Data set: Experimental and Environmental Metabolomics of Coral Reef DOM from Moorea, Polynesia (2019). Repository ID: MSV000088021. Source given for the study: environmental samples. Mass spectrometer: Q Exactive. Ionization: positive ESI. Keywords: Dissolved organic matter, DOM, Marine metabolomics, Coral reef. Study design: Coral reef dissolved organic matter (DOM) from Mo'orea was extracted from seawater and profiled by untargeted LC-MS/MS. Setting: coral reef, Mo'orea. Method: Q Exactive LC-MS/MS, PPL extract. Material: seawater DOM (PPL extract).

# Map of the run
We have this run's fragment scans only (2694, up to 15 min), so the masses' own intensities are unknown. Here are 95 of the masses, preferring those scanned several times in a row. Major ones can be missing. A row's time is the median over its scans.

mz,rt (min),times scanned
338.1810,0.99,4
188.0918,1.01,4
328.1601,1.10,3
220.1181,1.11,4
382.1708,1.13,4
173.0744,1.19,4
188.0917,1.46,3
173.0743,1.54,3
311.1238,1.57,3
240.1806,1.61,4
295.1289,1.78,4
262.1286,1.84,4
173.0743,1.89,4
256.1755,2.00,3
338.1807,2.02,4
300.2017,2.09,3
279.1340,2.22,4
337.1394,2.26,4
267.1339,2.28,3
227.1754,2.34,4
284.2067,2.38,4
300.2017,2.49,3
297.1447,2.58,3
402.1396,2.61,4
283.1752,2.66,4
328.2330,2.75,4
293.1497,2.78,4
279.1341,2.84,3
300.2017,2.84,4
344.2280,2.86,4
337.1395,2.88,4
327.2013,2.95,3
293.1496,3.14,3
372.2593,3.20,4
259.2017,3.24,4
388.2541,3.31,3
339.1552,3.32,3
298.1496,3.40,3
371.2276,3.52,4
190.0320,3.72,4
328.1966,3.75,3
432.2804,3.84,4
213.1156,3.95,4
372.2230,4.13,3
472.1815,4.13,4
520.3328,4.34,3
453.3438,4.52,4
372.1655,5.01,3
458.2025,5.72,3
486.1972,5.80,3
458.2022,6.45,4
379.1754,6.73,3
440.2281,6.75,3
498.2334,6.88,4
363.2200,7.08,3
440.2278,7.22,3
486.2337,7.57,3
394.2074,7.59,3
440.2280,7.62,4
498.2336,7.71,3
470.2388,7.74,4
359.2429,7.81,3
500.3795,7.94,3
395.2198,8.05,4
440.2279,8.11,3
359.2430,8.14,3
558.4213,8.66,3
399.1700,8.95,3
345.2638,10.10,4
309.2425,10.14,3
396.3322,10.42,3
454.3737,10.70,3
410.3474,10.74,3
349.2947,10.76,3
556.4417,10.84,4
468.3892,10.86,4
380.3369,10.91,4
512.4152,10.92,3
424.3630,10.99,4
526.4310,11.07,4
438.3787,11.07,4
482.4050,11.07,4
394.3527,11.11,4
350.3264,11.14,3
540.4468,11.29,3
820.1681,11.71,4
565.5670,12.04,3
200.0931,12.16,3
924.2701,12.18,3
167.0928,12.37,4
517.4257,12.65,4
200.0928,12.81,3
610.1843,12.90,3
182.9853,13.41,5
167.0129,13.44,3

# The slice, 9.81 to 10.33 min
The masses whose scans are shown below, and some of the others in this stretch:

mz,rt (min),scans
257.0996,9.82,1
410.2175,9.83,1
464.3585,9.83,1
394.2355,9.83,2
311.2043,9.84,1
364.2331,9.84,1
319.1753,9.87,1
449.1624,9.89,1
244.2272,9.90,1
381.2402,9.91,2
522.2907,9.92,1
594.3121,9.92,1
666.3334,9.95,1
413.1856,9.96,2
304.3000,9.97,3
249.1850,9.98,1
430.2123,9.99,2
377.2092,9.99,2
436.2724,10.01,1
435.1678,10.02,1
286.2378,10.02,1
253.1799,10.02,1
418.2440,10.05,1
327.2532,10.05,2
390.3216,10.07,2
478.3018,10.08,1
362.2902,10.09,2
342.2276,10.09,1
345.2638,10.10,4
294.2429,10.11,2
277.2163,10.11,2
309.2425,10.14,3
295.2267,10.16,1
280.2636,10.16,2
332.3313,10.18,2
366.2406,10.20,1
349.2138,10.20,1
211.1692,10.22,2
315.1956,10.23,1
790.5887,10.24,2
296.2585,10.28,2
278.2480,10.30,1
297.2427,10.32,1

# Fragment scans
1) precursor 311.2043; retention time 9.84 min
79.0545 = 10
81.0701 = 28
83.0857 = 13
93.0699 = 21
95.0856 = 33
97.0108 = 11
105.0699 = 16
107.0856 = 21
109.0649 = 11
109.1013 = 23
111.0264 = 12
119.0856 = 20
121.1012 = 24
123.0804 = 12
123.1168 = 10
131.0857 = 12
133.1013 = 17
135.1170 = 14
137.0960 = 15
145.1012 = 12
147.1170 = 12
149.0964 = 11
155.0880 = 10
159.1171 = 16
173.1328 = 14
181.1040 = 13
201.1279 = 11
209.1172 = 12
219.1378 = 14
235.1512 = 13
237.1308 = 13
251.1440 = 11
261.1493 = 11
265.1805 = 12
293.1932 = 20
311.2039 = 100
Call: Best ion formula, uncertain: C18H31O2S+. (p = 0.59).
Annotated peaks: 79.0545: C6H7+ | 81.0701: C6H9+ | 83.0857: C6H11+ | 93.0699: C7H9+ | 95.0856: C7H11+ | 97.0108: C5H5S+ | 105.0699: C8H9+ | 107.0856: C8H11+ | 109.0649: C7H9O+ | 109.1013: C8H13+ | 111.0264: C6H7S+ | 119.0856: C9H11+ loss of C9H20O2S | 121.1012: C9H13+ loss of C9H18O2S | 123.0804: C8H11O+ loss of C10H20OS | 123.1168: C9H15+ loss of C9H16O2S | 131.0857: C10H11+ | 133.1013: C10H13+ loss of C8H18O2S | 135.1170: C10H15+ loss of C8H16O2S | 137.0960: C9H13O+ loss of C9H18OS | 145.1012: C11H13+ | 147.1170: C11H15+ loss of C7H16O2S | 149.0964: C10H13O+ loss of C8H18OS | 159.1171: C12H15+ | 173.1328: C13H17+ | 181.1040: C11H17S+ loss of C7H14O2 | 219.1378: C14H19O2+ | 235.1512: C15H23S+ loss of C3H8O2 | 237.1308: C14H21OS+ loss of C4H10O | 293.1932: C18H29OS+ loss of H2O | 311.2039: precursor

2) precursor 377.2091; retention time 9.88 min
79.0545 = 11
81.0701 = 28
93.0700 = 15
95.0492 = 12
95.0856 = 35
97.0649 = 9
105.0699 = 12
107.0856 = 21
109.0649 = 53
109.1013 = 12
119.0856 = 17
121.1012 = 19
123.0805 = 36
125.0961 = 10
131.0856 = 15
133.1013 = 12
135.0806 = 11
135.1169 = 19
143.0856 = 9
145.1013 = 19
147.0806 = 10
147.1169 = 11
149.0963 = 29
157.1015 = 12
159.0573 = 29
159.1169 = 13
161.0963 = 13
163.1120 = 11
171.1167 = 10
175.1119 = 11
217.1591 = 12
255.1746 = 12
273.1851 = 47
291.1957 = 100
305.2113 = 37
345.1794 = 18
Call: Best ion formula, uncertain: C20H34KO4+. (p = 0.51).
Annotated peaks: 79.0545: C6H7+ | 81.0701: C6H9+ | 93.0700: C7H9+ | 95.0492: C6H7O+ | 95.0856: C7H11+ | 97.0649: C6H9O+ | 105.0699: C8H9+ | 107.0856: C8H11+ | 109.0649: C7H9O+ | 109.1013: C8H13+ | 119.0856: C9H11+ | 121.1012: C9H13+ | 123.0805: C8H11O+ | 125.0961: C8H13O+ | 131.0856: C10H11+ | 133.1013: C10H13+ | 135.0806: C9H11O+ | 135.1169: C10H15+ | 143.0856: C11H11+ | 145.1013: C11H13+ | 147.0806: C10H11O+ | 147.1169: C11H15+ | 149.0963: C10H13O+ | 157.1015: C12H13+ | 159.0573: C9H12K+ | 159.1169: C12H15+ | 161.0963: C11H13O+ | 163.1120: C11H15O+ | 171.1167: C13H15+ | 175.1119: C12H15O+ | 217.1591: C15H21O+ | 255.1746: C18H23O+ | 273.1851: C18H25O2+ | 291.1957: C18H27O3+ | 305.2113: C19H29O3+

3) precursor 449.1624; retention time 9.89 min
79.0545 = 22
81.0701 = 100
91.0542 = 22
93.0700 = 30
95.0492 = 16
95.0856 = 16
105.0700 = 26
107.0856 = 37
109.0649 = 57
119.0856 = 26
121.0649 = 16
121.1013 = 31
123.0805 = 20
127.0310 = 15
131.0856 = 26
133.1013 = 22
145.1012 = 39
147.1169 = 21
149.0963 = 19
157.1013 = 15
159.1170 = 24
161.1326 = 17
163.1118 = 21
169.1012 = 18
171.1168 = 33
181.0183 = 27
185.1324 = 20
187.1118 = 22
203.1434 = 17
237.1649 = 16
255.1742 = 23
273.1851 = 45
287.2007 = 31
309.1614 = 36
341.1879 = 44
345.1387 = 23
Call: Small ions: 171.1168 C13H15+, 169.1012 C13H13+, 163.1118 C11H15O+, 161.1326 C12H17+, 159.1170 C12H15+, 157.1013 C12H13+, 149.0963 C10H13O+, 147.1169 C11H15+, 145.1012 C11H13+, 133.1013 C10H13+, 131.0856 C10H11+, 123.0805 C8H11O+, 121.1013 C9H13+, 121.0649 C8H9O+, 119.0856 C9H11+, 109.0649 C7H9O+, 107.0856 C8H11+, 105.0700 C8H9+, 95.0856 C7H11+, 95.0492 C6H7O+, 93.0700 C7H9+, 91.0542 C7H7+, 81.0701 C6H9+, 79.0545 C6H7+.

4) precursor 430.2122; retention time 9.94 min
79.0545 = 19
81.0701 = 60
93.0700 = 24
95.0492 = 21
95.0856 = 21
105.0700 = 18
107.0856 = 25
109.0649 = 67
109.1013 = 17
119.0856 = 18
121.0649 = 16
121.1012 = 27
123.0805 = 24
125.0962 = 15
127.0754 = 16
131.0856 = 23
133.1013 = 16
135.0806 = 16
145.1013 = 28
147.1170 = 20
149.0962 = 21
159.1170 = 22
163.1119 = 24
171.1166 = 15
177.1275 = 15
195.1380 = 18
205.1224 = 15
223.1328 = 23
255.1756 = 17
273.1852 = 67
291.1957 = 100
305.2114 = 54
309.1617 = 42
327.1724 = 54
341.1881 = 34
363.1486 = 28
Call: Small ions: 171.1166 C13H15+, 163.1119 C11H15O+, 159.1170 C12H15+, 149.0962 C10H13O+, 147.1170 C11H15+, 145.1013 C11H13+, 135.0806 C9H11O+, 133.1013 C10H13+, 131.0856 C10H11+, 127.0754 C7H11O2+, 125.0962 C8H13O+, 123.0805 C8H11O+, 121.1012 C9H13+, 121.0649 C8H9O+, 119.0856 C9H11+, 109.1013 C8H13+, 109.0649 C7H9O+, 107.0856 C8H11+, 105.0700 C8H9+, 95.0856 C7H11+, 95.0492 C6H7O+, 93.0700 C7H9+, 81.0701 C6H9+, 79.0545 C6H7+.

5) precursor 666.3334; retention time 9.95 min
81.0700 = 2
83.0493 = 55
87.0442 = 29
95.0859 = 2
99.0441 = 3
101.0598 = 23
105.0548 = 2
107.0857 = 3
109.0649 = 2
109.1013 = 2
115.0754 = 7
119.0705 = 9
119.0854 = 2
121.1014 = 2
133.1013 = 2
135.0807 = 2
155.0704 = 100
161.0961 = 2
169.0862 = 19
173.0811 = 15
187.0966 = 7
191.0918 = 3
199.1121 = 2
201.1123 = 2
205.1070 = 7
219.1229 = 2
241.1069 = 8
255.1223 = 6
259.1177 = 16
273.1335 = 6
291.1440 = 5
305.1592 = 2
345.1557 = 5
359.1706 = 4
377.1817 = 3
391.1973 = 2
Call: Likely formula C30H48O15 ([M+NH4]+, ion C30H52NO15+). (p = 0.97). Class: Carboxylic acids and derivatives.
Annotated peaks: 83.0493: C5H7O+ | 87.0442: C4H7O2+ | 101.0598: C5H9O2+ | 115.0754: C6H11O2+ | 119.0705: C5H11O3+ | 155.0704: C8H11O3+ | 169.0862: C9H13O3+ | 173.0811: C8H13O4+ | 187.0966: C9H15O4+ | 205.1070: C9H17O5+ | 241.1069: C12H17O5+ | 255.1223: C13H19O5+ | 259.1177: C12H19O6+ | 273.1335: C13H21O6+ | 291.1440: C13H23O7+ | 345.1557: C16H25O8+ | 359.1706: C17H27O8+

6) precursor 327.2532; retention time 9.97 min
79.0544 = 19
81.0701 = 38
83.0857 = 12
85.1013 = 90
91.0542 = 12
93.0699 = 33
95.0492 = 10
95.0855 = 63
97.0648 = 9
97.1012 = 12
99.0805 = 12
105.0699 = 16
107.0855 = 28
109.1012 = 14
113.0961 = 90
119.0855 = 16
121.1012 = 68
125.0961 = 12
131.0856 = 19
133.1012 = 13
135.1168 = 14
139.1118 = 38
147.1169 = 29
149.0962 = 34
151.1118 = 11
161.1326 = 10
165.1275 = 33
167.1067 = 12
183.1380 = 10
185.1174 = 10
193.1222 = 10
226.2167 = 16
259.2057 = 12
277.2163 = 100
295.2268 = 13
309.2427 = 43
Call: Ion formula C19H35O4+; adduct and structure open. (p = 1.00). Class: Fatty Acyls.
Annotated peaks: 79.0544: C6H7+ | 81.0701: C6H9+ | 83.0857: C6H11+ | 85.1013: C6H13+ | 91.0542: C7H7+ | 93.0699: C7H9+ | 95.0492: C6H7O+ | 95.0855: C7H11+ | 97.0648: C6H9O+ | 97.1012: C7H13+ | 99.0805: C6H11O+ | 105.0699: C8H9+ | 107.0855: C8H11+ | 109.1012: C8H13+ | 113.0961: C7H13O+ | 119.0855: C9H11+ | 121.1012: C9H13+ | 125.0961: C8H13O+ | 131.0856: C10H11+ | 133.1012: C10H13+ | 135.1168: C10H15+ loss of C9H20O4 | 139.1118: C9H15O+ loss of C10H20O3 | 147.1169: C11H15+ | 149.0962: C10H13O+ | 151.1118: C10H15O+ loss of C9H20O3 | 161.1326: C12H17+ | 165.1275: C11H17O+ loss of C8H18O3 | 167.1067: C10H15O2+ loss of C9H20O2 | 183.1380: C11H19O2+ loss of C8H16O2 | 185.1174: C10H17O3+ loss of C9H18O | 259.2057: C18H27O+ | 277.2163: C18H29O2+ | 295.2268: C18H31O3+ loss of CH4O | 309.2427: C19H33O3+ loss of H2O

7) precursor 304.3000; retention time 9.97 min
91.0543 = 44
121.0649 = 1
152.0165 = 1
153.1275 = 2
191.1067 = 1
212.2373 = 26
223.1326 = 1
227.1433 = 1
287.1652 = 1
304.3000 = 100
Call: [M]+ of C21H38N: Benzododecinium, CCCCCCCCCCCC[N+](C)(C)Cc1ccccc1, or an isomer much like it. (p = 0.97). Class: Benzene and substituted derivatives.
Annotated peaks: 91.0543: C7H7+ | 212.2373: C14H30N+ loss of C7H8 | 304.3000: precursor

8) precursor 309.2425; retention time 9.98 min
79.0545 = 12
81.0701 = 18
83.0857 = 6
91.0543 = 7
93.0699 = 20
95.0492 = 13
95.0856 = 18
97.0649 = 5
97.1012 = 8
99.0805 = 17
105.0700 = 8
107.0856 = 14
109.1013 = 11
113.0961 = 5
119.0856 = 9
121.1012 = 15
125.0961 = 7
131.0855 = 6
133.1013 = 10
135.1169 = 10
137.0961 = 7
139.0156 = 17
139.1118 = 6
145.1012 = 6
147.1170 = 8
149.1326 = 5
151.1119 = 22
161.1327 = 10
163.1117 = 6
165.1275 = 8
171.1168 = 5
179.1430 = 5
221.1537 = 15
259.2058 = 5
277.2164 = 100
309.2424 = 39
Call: Ion formula C19H33O3+; adduct and structure open. (p = 1.00). Class: Fatty Acyls.
Annotated peaks: 79.0545: C6H7+ | 81.0701: C6H9+ | 83.0857: C6H11+ | 91.0543: C7H7+ | 93.0699: C7H9+ | 95.0492: C6H7O+ | 95.0856: C7H11+ | 97.0649: C6H9O+ | 97.1012: C7H13+ | 99.0805: C6H11O+ | 105.0700: C8H9+ | 107.0856: C8H11+ | 109.1013: C8H13+ | 113.0961: C7H13O+ loss of C12H20O2 | 119.0856: C9H11+ loss of C10H22O3 | 121.1012: C9H13+ loss of C10H20O3 | 125.0961: C8H13O+ loss of C11H20O2 | 131.0855: C10H11+ | 133.1013: C10H13+ loss of C9H20O3 | 135.1169: C10H15+ loss of C9H18O3 | 137.0961: C9H13O+ loss of C10H20O2 | 139.1118: C9H15O+ loss of C10H18O2 | 145.1012: C11H13+ | 147.1170: C11H15+ loss of C8H18O3 | 149.1326: C11H17+ loss of C8H16O3 | 151.1119: C10H15O+ loss of C9H18O2 | 161.1327: C12H17+ loss of C7H16O3 | 163.1117: C11H15O+ loss of C8H18O2 | 165.1275: C11H17O+ loss of C8H16O2 | 179.1430: C12H19O+ loss of C7H14O2 | 221.1537: C14H21O2+ loss of C5H12O | 259.2058: C18H27O+ | 277.2164: C18H29O2+ loss of CH4O | 309.2424: precursor

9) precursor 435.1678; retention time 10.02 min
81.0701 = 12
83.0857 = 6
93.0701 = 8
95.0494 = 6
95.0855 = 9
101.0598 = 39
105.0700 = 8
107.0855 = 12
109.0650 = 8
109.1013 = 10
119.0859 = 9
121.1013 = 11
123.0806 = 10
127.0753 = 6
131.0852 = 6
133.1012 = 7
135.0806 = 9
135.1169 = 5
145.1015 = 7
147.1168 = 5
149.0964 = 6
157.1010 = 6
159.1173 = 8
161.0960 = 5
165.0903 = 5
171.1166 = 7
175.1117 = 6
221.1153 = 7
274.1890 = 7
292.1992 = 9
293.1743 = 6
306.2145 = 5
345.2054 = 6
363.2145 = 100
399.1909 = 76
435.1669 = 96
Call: Neutral losses: HCl to 399.1909. Small ions: 171.1166 C13H15+, 159.1173 C12H15+, 157.1010 C12H13+, 149.0964 C10H13O+, 147.1168 C11H15+, 145.1015 C11H13+, 135.1169 C10H15+, 135.0806 C9H11O+, 133.1012 C10H13+, 131.0852 C10H11+, 127.0753 C7H11O2+, 123.0806 C8H11O+, 121.1013 C9H13+, 119.0859 C9H11+, 109.1013 C8H13+, 109.0650 C7H9O+, 107.0855 C8H11+, 105.0700 C8H9+, 101.0598 C5H9O2+, 95.0855 C7H11+, 95.0494 C6H7O+, 93.0701 C7H9+, 83.0857 C6H11+, 81.0701 C6H9+.

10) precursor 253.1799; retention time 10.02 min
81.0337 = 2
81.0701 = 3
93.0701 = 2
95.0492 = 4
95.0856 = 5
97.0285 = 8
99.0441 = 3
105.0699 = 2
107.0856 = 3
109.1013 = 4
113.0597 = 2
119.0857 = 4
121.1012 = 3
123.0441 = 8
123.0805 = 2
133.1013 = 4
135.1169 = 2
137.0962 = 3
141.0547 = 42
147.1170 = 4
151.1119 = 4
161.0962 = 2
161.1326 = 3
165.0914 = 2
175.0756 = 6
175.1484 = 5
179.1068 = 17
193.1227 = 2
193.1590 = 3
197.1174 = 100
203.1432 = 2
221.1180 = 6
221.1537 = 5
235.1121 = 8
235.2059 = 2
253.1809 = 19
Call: Ion formula C15H25O3+; adduct and structure open. (p = 1.00).
Annotated peaks: 95.0856: C7H11+ loss of C8H14O3 | 97.0285: C5H5O2+ loss of C10H20O | 123.0441: C7H7O2+ loss of C8H18O | 141.0547: C7H9O3+ loss of C8H16 | 147.1170: C11H15+ loss of C4H10O3 | 151.1119: C10H15O+ loss of C5H10O2 | 175.1484: C13H19+ loss of C2H6O3 | 179.1068: C11H15O2+ loss of C4H10O | 197.1174: C11H17O3+ loss of C4H8 | 221.1537: C14H21O2+ loss of CH4O | 253.1809: precursor

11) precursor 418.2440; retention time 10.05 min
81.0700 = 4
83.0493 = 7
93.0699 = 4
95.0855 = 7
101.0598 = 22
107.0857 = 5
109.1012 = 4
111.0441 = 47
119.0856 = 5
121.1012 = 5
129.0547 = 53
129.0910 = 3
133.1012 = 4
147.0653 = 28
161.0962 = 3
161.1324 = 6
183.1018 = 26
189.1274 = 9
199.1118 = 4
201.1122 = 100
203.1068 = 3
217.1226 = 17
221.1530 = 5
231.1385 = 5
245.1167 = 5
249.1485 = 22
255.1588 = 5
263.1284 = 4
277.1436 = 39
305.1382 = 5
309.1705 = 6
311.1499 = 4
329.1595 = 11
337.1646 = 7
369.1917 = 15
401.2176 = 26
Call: Ion formula C20H36NO8+; adduct and structure open. (p = 1.00).
Annotated peaks: 83.0493: C5H7O+ | 93.0699: C7H9+ | 95.0855: C7H11+ | 101.0598: C5H9O2+ | 107.0857: C8H11+ | 109.1012: C8H13+ | 111.0441: C6H7O2+ | 119.0856: C9H11+ | 121.1012: C9H13+ | 129.0547: C6H9O3+ | 133.1012: C10H13+ | 147.0653: C6H11O4+ | 161.1324: C12H17+ | 183.1018: C10H15O3+ | 189.1274: C13H17O+ | 199.1118: C14H15O+ | 201.1122: C10H17O4+ | 217.1226: C14H17O2+ | 221.1530: C14H21O2+ loss of C6H15NO6 | 255.1588: C14H23O4+ loss of C6H13NO4 | 305.1382: C17H21O5+ | 309.1705: C17H25O5+ | 329.1595: C16H25O7+ loss of C4H11NO | 337.1646: C18H25O6+ | 369.1917: C19H29O7+ | 401.2176: C20H33O8+ loss of NH3

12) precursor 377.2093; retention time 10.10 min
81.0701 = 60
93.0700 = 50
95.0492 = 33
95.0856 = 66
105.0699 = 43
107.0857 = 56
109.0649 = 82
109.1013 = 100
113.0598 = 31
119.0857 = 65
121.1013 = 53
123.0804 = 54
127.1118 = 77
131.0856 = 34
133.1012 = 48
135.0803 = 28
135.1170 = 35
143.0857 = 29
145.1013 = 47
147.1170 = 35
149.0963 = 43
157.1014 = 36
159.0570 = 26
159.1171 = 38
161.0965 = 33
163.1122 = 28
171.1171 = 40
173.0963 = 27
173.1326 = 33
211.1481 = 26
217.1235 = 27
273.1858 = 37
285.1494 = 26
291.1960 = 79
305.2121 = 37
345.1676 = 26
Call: Best ion formula, uncertain: C20H34KO4+. (p = 0.51).
Annotated peaks: 81.0701: C6H9+ | 93.0700: C7H9+ | 95.0492: C6H7O+ | 95.0856: C7H11+ | 105.0699: C8H9+ | 107.0857: C8H11+ | 109.0649: C7H9O+ | 109.1013: C8H13+ | 113.0598: C6H9O2+ | 119.0857: C9H11+ | 121.1013: C9H13+ | 123.0804: C8H11O+ | 127.1118: C8H15O+ | 131.0856: C10H11+ | 133.1012: C10H13+ | 135.0803: C9H11O+ | 135.1170: C10H15+ | 143.0857: C11H11+ | 145.1013: C11H13+ | 147.1170: C11H15+ | 149.0963: C10H13O+ | 157.1014: C12H13+ | 159.0570: C9H12K+ | 159.1171: C12H15+ | 161.0965: C11H13O+ | 163.1122: C11H15O+ | 171.1171: C13H15+ | 173.0963: C12H13O+ | 173.1326: C13H17+ | 273.1858: C18H25O2+ | 291.1960: C18H27O3+ | 305.2121: C19H29O3+

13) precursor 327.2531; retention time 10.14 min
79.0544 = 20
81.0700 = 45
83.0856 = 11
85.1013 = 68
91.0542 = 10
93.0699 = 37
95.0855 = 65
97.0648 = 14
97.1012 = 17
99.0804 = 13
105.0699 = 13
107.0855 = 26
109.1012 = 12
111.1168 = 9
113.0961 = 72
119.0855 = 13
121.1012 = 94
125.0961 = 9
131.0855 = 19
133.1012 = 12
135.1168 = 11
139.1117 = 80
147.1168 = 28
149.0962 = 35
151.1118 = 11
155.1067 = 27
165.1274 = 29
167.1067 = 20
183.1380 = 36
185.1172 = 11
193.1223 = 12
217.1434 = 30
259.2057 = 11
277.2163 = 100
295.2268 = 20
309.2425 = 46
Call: Ion formula C19H35O4+; adduct and structure open. (p = 1.00). Class: Fatty Acyls.
Annotated peaks: 79.0544: C6H7+ | 81.0700: C6H9+ | 83.0856: C6H11+ | 85.1013: C6H13+ | 91.0542: C7H7+ | 93.0699: C7H9+ | 95.0855: C7H11+ | 97.0648: C6H9O+ | 97.1012: C7H13+ | 99.0804: C6H11O+ | 105.0699: C8H9+ | 107.0855: C8H11+ | 109.1012: C8H13+ | 111.1168: C8H15+ | 113.0961: C7H13O+ | 119.0855: C9H11+ | 121.1012: C9H13+ | 125.0961: C8H13O+ | 131.0855: C10H11+ | 133.1012: C10H13+ | 135.1168: C10H15+ loss of C9H20O4 | 139.1117: C9H15O+ loss of C10H20O3 | 147.1168: C11H15+ | 149.0962: C10H13O+ | 151.1118: C10H15O+ loss of C9H20O3 | 155.1067: C9H15O2+ loss of C10H20O2 | 165.1274: C11H17O+ loss of C8H18O3 | 167.1067: C10H15O2+ loss of C9H20O2 | 183.1380: C11H19O2+ loss of C8H16O2 | 185.1172: C10H17O3+ loss of C9H18O | 217.1434: C11H21O4+ loss of C8H14 | 259.2057: C18H27O+ | 277.2163: C18H29O2+ | 295.2268: C18H31O3+ loss of CH4O | 309.2425: C19H33O3+ loss of H2O

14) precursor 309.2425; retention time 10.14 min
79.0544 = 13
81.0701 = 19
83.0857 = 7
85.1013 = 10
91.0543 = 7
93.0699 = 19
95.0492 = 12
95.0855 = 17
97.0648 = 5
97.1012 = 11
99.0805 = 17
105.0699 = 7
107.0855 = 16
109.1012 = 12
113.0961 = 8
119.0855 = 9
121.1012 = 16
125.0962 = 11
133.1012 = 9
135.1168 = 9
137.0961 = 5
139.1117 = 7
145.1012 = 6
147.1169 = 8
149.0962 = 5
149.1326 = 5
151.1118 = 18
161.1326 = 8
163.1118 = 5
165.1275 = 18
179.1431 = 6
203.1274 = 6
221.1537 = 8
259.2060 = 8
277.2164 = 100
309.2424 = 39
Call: Ion formula C19H33O3+; adduct and structure open. (p = 1.00). Class: Fatty Acyls.
Annotated peaks: 79.0544: C6H7+ | 81.0701: C6H9+ | 83.0857: C6H11+ | 85.1013: C6H13+ | 91.0543: C7H7+ | 93.0699: C7H9+ | 95.0492: C6H7O+ | 95.0855: C7H11+ | 97.0648: C6H9O+ | 97.1012: C7H13+ | 99.0805: C6H11O+ | 105.0699: C8H9+ | 107.0855: C8H11+ | 109.1012: C8H13+ | 113.0961: C7H13O+ loss of C12H20O2 | 119.0855: C9H11+ loss of C10H22O3 | 121.1012: C9H13+ loss of C10H20O3 | 125.0962: C8H13O+ loss of C11H20O2 | 133.1012: C10H13+ loss of C9H20O3 | 135.1168: C10H15+ loss of C9H18O3 | 137.0961: C9H13O+ loss of C10H20O2 | 139.1117: C9H15O+ loss of C10H18O2 | 145.1012: C11H13+ | 147.1169: C11H15+ loss of C8H18O3 | 149.0962: C10H13O+ loss of C9H20O2 | 149.1326: C11H17+ loss of C8H16O3 | 151.1118: C10H15O+ loss of C9H18O2 | 161.1326: C12H17+ loss of C7H16O3 | 163.1118: C11H15O+ loss of C8H18O2 | 165.1275: C11H17O+ loss of C8H16O2 | 179.1431: C12H19O+ loss of C7H14O2 | 221.1537: C14H21O2+ loss of C5H12O | 259.2060: C18H27O+ | 277.2164: C18H29O2+ loss of CH4O | 309.2424: precursor

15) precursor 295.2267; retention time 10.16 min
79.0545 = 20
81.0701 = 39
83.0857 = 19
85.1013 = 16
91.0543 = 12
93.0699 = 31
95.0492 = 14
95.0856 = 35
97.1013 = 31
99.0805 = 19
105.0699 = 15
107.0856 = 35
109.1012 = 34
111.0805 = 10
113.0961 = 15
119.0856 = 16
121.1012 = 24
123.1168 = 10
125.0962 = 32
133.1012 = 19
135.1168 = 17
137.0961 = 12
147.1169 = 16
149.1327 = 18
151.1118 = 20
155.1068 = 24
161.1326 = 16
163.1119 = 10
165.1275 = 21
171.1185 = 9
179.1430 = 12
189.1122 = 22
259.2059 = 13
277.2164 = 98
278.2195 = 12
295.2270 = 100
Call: Ion formula C18H31O3+; adduct and structure open. (p = 1.00).
Annotated peaks: 79.0545: C6H7+ | 81.0701: C6H9+ | 83.0857: C6H11+ | 85.1013: C6H13+ | 91.0543: C7H7+ | 93.0699: C7H9+ | 95.0492: C6H7O+ | 95.0856: C7H11+ | 97.1013: C7H13+ loss of C11H18O3 | 99.0805: C6H11O+ loss of C12H20O2 | 105.0699: C8H9+ loss of C10H22O3 | 107.0856: C8H11+ loss of C10H20O3 | 109.1012: C8H13+ loss of C10H18O3 | 111.0805: C7H11O+ loss of C11H20O2 | 113.0961: C7H13O+ loss of C11H18O2 | 119.0856: C9H11+ loss of C9H20O3 | 121.1012: C9H13+ loss of C9H18O3 | 123.1168: C9H15+ loss of C9H16O3 | 125.0962: C8H13O+ loss of C10H18O2 | 133.1012: C10H13+ loss of C8H18O3 | 135.1168: C10H15+ loss of C8H16O3 | 137.0961: C9H13O+ loss of C9H18O2 | 147.1169: C11H15+ loss of C7H16O3 | 149.1327: C11H17+ loss of C7H14O3 | 151.1118: C10H15O+ loss of C8H16O2 | 155.1068: C9H15O2+ loss of C9H16O | 161.1326: C12H17+ loss of C6H14O3 | 163.1119: C11H15O+ loss of C7H16O2 | 165.1275: C11H17O+ loss of C7H14O2 | 179.1430: C12H19O+ loss of C6H12O2 | 259.2059: C18H27O+ loss of 2 H2O | 277.2164: C18H29O2+ loss of H2O | 295.2270: precursor

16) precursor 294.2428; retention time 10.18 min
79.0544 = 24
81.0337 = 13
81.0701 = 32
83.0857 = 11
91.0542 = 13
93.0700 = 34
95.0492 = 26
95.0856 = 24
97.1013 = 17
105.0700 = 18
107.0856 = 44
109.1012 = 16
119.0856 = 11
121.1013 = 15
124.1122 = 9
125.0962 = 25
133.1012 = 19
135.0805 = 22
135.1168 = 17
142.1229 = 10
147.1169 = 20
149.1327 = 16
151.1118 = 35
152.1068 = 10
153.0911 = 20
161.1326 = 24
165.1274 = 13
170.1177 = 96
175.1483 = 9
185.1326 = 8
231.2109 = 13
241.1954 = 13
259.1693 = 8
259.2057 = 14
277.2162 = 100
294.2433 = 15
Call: Ion formula C18H32NO2+; adduct and structure open. (p = 0.98).
Annotated peaks: 79.0544: C6H7+ | 81.0337: C5H5O+ | 81.0701: C6H9+ | 83.0857: C6H11+ | 91.0542: C7H7+ | 93.0700: C7H9+ | 95.0492: C6H7O+ loss of C12H25NO | 95.0856: C7H11+ loss of C11H21NO2 | 97.1013: C7H13+ loss of C11H19NO2 | 105.0700: C8H9+ loss of C10H23NO2 | 107.0856: C8H11+ loss of C10H21NO2 | 109.1012: C8H13+ loss of C10H19NO2 | 119.0856: C9H11+ loss of C9H21NO2 | 121.1013: C9H13+ loss of C9H19NO2 | 124.1122: C8H14N+ loss of C10H18O2 | 125.0962: C8H13O+ loss of C10H19NO | 133.1012: C10H13+ loss of C8H19NO2 | 135.0805: C9H11O+ loss of C9H21NO | 135.1168: C10H15+ loss of C8H17NO2 | 142.1229: C8H16NO+ loss of C10H16O | 147.1169: C11H15+ loss of C7H17NO2 | 149.1327: C11H17+ loss of C7H15NO2 | 151.1118: C10H15O+ loss of C8H17NO | 152.1068: C9H14NO+ loss of C9H18O | 153.0911: C9H13O2+ loss of C9H19N | 161.1326: C12H17+ loss of C6H15NO2 | 165.1274: C11H17O+ loss of C7H15NO | 170.1177: C9H16NO2+ loss of C9H16 | 175.1483: C13H19+ loss of C5H13NO2 | 231.2109: C17H27+ loss of CH5NO2 | 241.1954: C18H25+ loss of 2 H2O + NH3 | 259.2057: C18H27O+ loss of H2O + NH3 | 277.2162: C18H29O2+ loss of NH3 | 294.2433: precursor

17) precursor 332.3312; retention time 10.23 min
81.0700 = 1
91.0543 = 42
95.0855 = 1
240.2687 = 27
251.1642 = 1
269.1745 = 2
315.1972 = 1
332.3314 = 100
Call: [M]+ of C23H42N: Benzyl-dimethyl-tetradecylammonium, CCCCCCCCCCCCCC[N+](C)(C)Cc1ccccc1, or an isomer much like it. (p = 0.97). Class: Benzene and substituted derivatives.
Annotated peaks: 91.0543: C7H7+ | 240.2687: C16H34N+ loss of C7H8 | 332.3314: precursor

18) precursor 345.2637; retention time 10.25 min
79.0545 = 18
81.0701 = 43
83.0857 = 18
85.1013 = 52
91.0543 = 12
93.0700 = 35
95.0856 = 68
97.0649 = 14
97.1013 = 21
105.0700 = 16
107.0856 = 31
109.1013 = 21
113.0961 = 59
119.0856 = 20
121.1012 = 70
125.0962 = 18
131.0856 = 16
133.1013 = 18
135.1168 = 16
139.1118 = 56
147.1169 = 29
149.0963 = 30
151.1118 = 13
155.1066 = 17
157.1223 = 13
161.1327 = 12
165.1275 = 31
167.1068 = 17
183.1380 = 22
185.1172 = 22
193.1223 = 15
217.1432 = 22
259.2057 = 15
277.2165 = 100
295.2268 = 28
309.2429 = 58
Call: A weak lead: FA 18:1;O3 methyl ester, C19H36O5, [M+H]+. (p = 0.54).
Annotated peaks: 79.0545: C6H7+ | 81.0701: C6H9+ | 83.0857: C6H11+ | 85.1013: C6H13+ | 91.0543: C7H7+ | 93.0700: C7H9+ | 95.0856: C7H11+ | 97.0649: C6H9O+ | 97.1013: C7H13+ | 105.0700: C8H9+ | 107.0856: C8H11+ | 109.1013: C8H13+ | 113.0961: C7H13O+ | 119.0856: C9H11+ | 121.1012: C9H13+ | 125.0962: C8H13O+ | 131.0856: C10H11+ | 133.1013: C10H13+ | 135.1168: C10H15+ | 139.1118: C9H15O+ | 147.1169: C11H15+ | 149.0963: C10H13O+ | 151.1118: C10H15O+ | 155.1066: C9H15O2+ loss of C10H22O3 | 157.1223: C9H17O2+ loss of C10H20O3 | 161.1327: C12H17+ | 165.1275: C11H17O+ | 167.1068: C10H15O2+ | 183.1380: C11H19O2+ loss of C8H18O3 | 185.1172: C10H17O3+ loss of C9H20O2 | 217.1432: C11H21O4+ loss of C8H16O | 259.2057: C18H27O+ | 277.2165: C18H29O2+ | 295.2268: C18H31O3+ | 309.2429: C19H33O3+ loss of 2 H2O

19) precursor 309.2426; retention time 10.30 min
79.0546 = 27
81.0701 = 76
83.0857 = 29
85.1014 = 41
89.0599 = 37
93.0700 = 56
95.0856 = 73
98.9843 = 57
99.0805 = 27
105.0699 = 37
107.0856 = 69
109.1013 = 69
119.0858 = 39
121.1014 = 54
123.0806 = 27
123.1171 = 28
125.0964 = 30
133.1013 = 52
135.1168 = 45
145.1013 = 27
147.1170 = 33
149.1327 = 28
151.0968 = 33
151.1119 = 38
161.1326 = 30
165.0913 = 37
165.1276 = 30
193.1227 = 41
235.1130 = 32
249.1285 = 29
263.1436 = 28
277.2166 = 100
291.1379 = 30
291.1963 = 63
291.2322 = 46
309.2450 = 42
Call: Elutes with scan 18, and the two masses fit one molecule, C19H36O5, as [M+H]+ there and [M+H-2H2O]+ here. The ion is then C19H33O3+.
Annotated peaks: 79.0546: C6H7+ | 81.0701: C6H9+ | 83.0857: C6H11+ | 85.1014: C6H13+ | 93.0700: C7H9+ | 95.0856: C7H11+ | 99.0805: C6H11O+ | 105.0699: C8H9+ | 107.0856: C8H11+ | 109.1013: C8H13+ | 119.0858: C9H11+ loss of C10H22O3 | 121.1014: C9H13+ loss of C10H20O3 | 123.0806: C8H11O+ loss of C11H22O2 | 123.1171: C9H15+ loss of C10H18O3 | 125.0964: C8H13O+ loss of C11H20O2 | 133.1013: C10H13+ loss of C9H20O3 | 135.1168: C10H15+ loss of C9H18O3 | 145.1013: C11H13+ | 147.1170: C11H15+ loss of C8H18O3 | 149.1327: C11H17+ loss of C8H16O3 | 151.1119: C10H15O+ loss of C9H18O2 | 161.1326: C12H17+ loss of C7H16O3 | 165.0913: C10H13O2+ loss of C9H20O | 165.1276: C11H17O+ loss of C8H16O2 | 193.1227: C12H17O2+ loss of C7H16O | 277.2166: C18H29O2+ loss of CH4O | 291.2322: C19H31O2+ loss of H2O | 309.2450: precursor

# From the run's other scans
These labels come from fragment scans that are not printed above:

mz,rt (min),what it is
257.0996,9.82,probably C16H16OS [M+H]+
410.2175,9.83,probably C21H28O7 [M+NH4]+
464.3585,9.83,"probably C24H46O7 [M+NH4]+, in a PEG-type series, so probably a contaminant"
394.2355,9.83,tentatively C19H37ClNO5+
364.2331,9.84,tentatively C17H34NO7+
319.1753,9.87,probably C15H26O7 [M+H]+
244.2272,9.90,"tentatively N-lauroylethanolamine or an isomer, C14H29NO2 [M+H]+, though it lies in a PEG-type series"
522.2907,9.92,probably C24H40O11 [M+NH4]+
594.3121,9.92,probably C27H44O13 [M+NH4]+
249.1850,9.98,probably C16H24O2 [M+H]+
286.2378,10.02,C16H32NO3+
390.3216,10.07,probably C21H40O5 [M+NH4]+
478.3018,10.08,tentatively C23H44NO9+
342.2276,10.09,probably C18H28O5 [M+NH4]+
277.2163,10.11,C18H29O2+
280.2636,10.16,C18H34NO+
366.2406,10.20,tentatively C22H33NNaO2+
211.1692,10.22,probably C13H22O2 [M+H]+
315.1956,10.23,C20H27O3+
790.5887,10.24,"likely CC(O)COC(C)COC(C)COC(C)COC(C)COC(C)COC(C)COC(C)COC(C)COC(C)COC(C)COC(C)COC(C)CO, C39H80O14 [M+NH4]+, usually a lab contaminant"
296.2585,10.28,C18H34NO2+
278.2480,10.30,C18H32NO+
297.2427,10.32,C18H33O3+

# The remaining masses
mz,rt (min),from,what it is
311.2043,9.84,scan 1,tentatively C18H31O2S+
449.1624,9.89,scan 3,unassigned
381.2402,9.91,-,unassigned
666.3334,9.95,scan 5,probably C30H48O15 [M+NH4]+
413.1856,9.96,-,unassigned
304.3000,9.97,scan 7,"Benzododecinium or an isomer, C21H38N [M]+, usually a lab contaminant"
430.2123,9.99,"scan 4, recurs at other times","unassigned (perhaps background, or a peak's tail)"
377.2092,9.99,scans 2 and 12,tentatively C20H34KO4+
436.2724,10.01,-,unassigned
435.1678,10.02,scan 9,unassigned
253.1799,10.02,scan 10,C15H25O3+
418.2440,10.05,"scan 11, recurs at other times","C20H36NO8+ (perhaps background, or a peak's tail)"
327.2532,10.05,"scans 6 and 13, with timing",probably [M+H-H2O]+ of the molecule that gives 345.2638 (tentatively FA 18:1;O3 methyl ester)
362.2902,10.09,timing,probably [M+NH4]+ of the molecule that gives 345.2638 (tentatively FA 18:1;O3 methyl ester)
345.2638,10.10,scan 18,"tentatively FA 18:1;O3 methyl ester, C19H36O5 [M+H]+"
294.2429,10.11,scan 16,C18H32NO2+
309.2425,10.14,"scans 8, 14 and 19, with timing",probably [M+H-2H2O]+ of the molecule that gives 345.2638 (tentatively FA 18:1;O3 methyl ester)
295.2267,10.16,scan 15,C18H31O3+
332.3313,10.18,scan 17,"Benzyl-dimethyl-tetradecylammonium or an isomer, C23H42N [M]+, usually a lab contaminant"
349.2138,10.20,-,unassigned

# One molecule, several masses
- At 10.10 min, 4 masses probably come from one molecule, tentatively FA 18:1;O3 methyl ester (C19H36O5): 345.2638 [M+H]+, 362.2902 [M+NH4]+, 327.2532 [M+H-H2O]+ and 309.2425 [M+H-2H2O]+.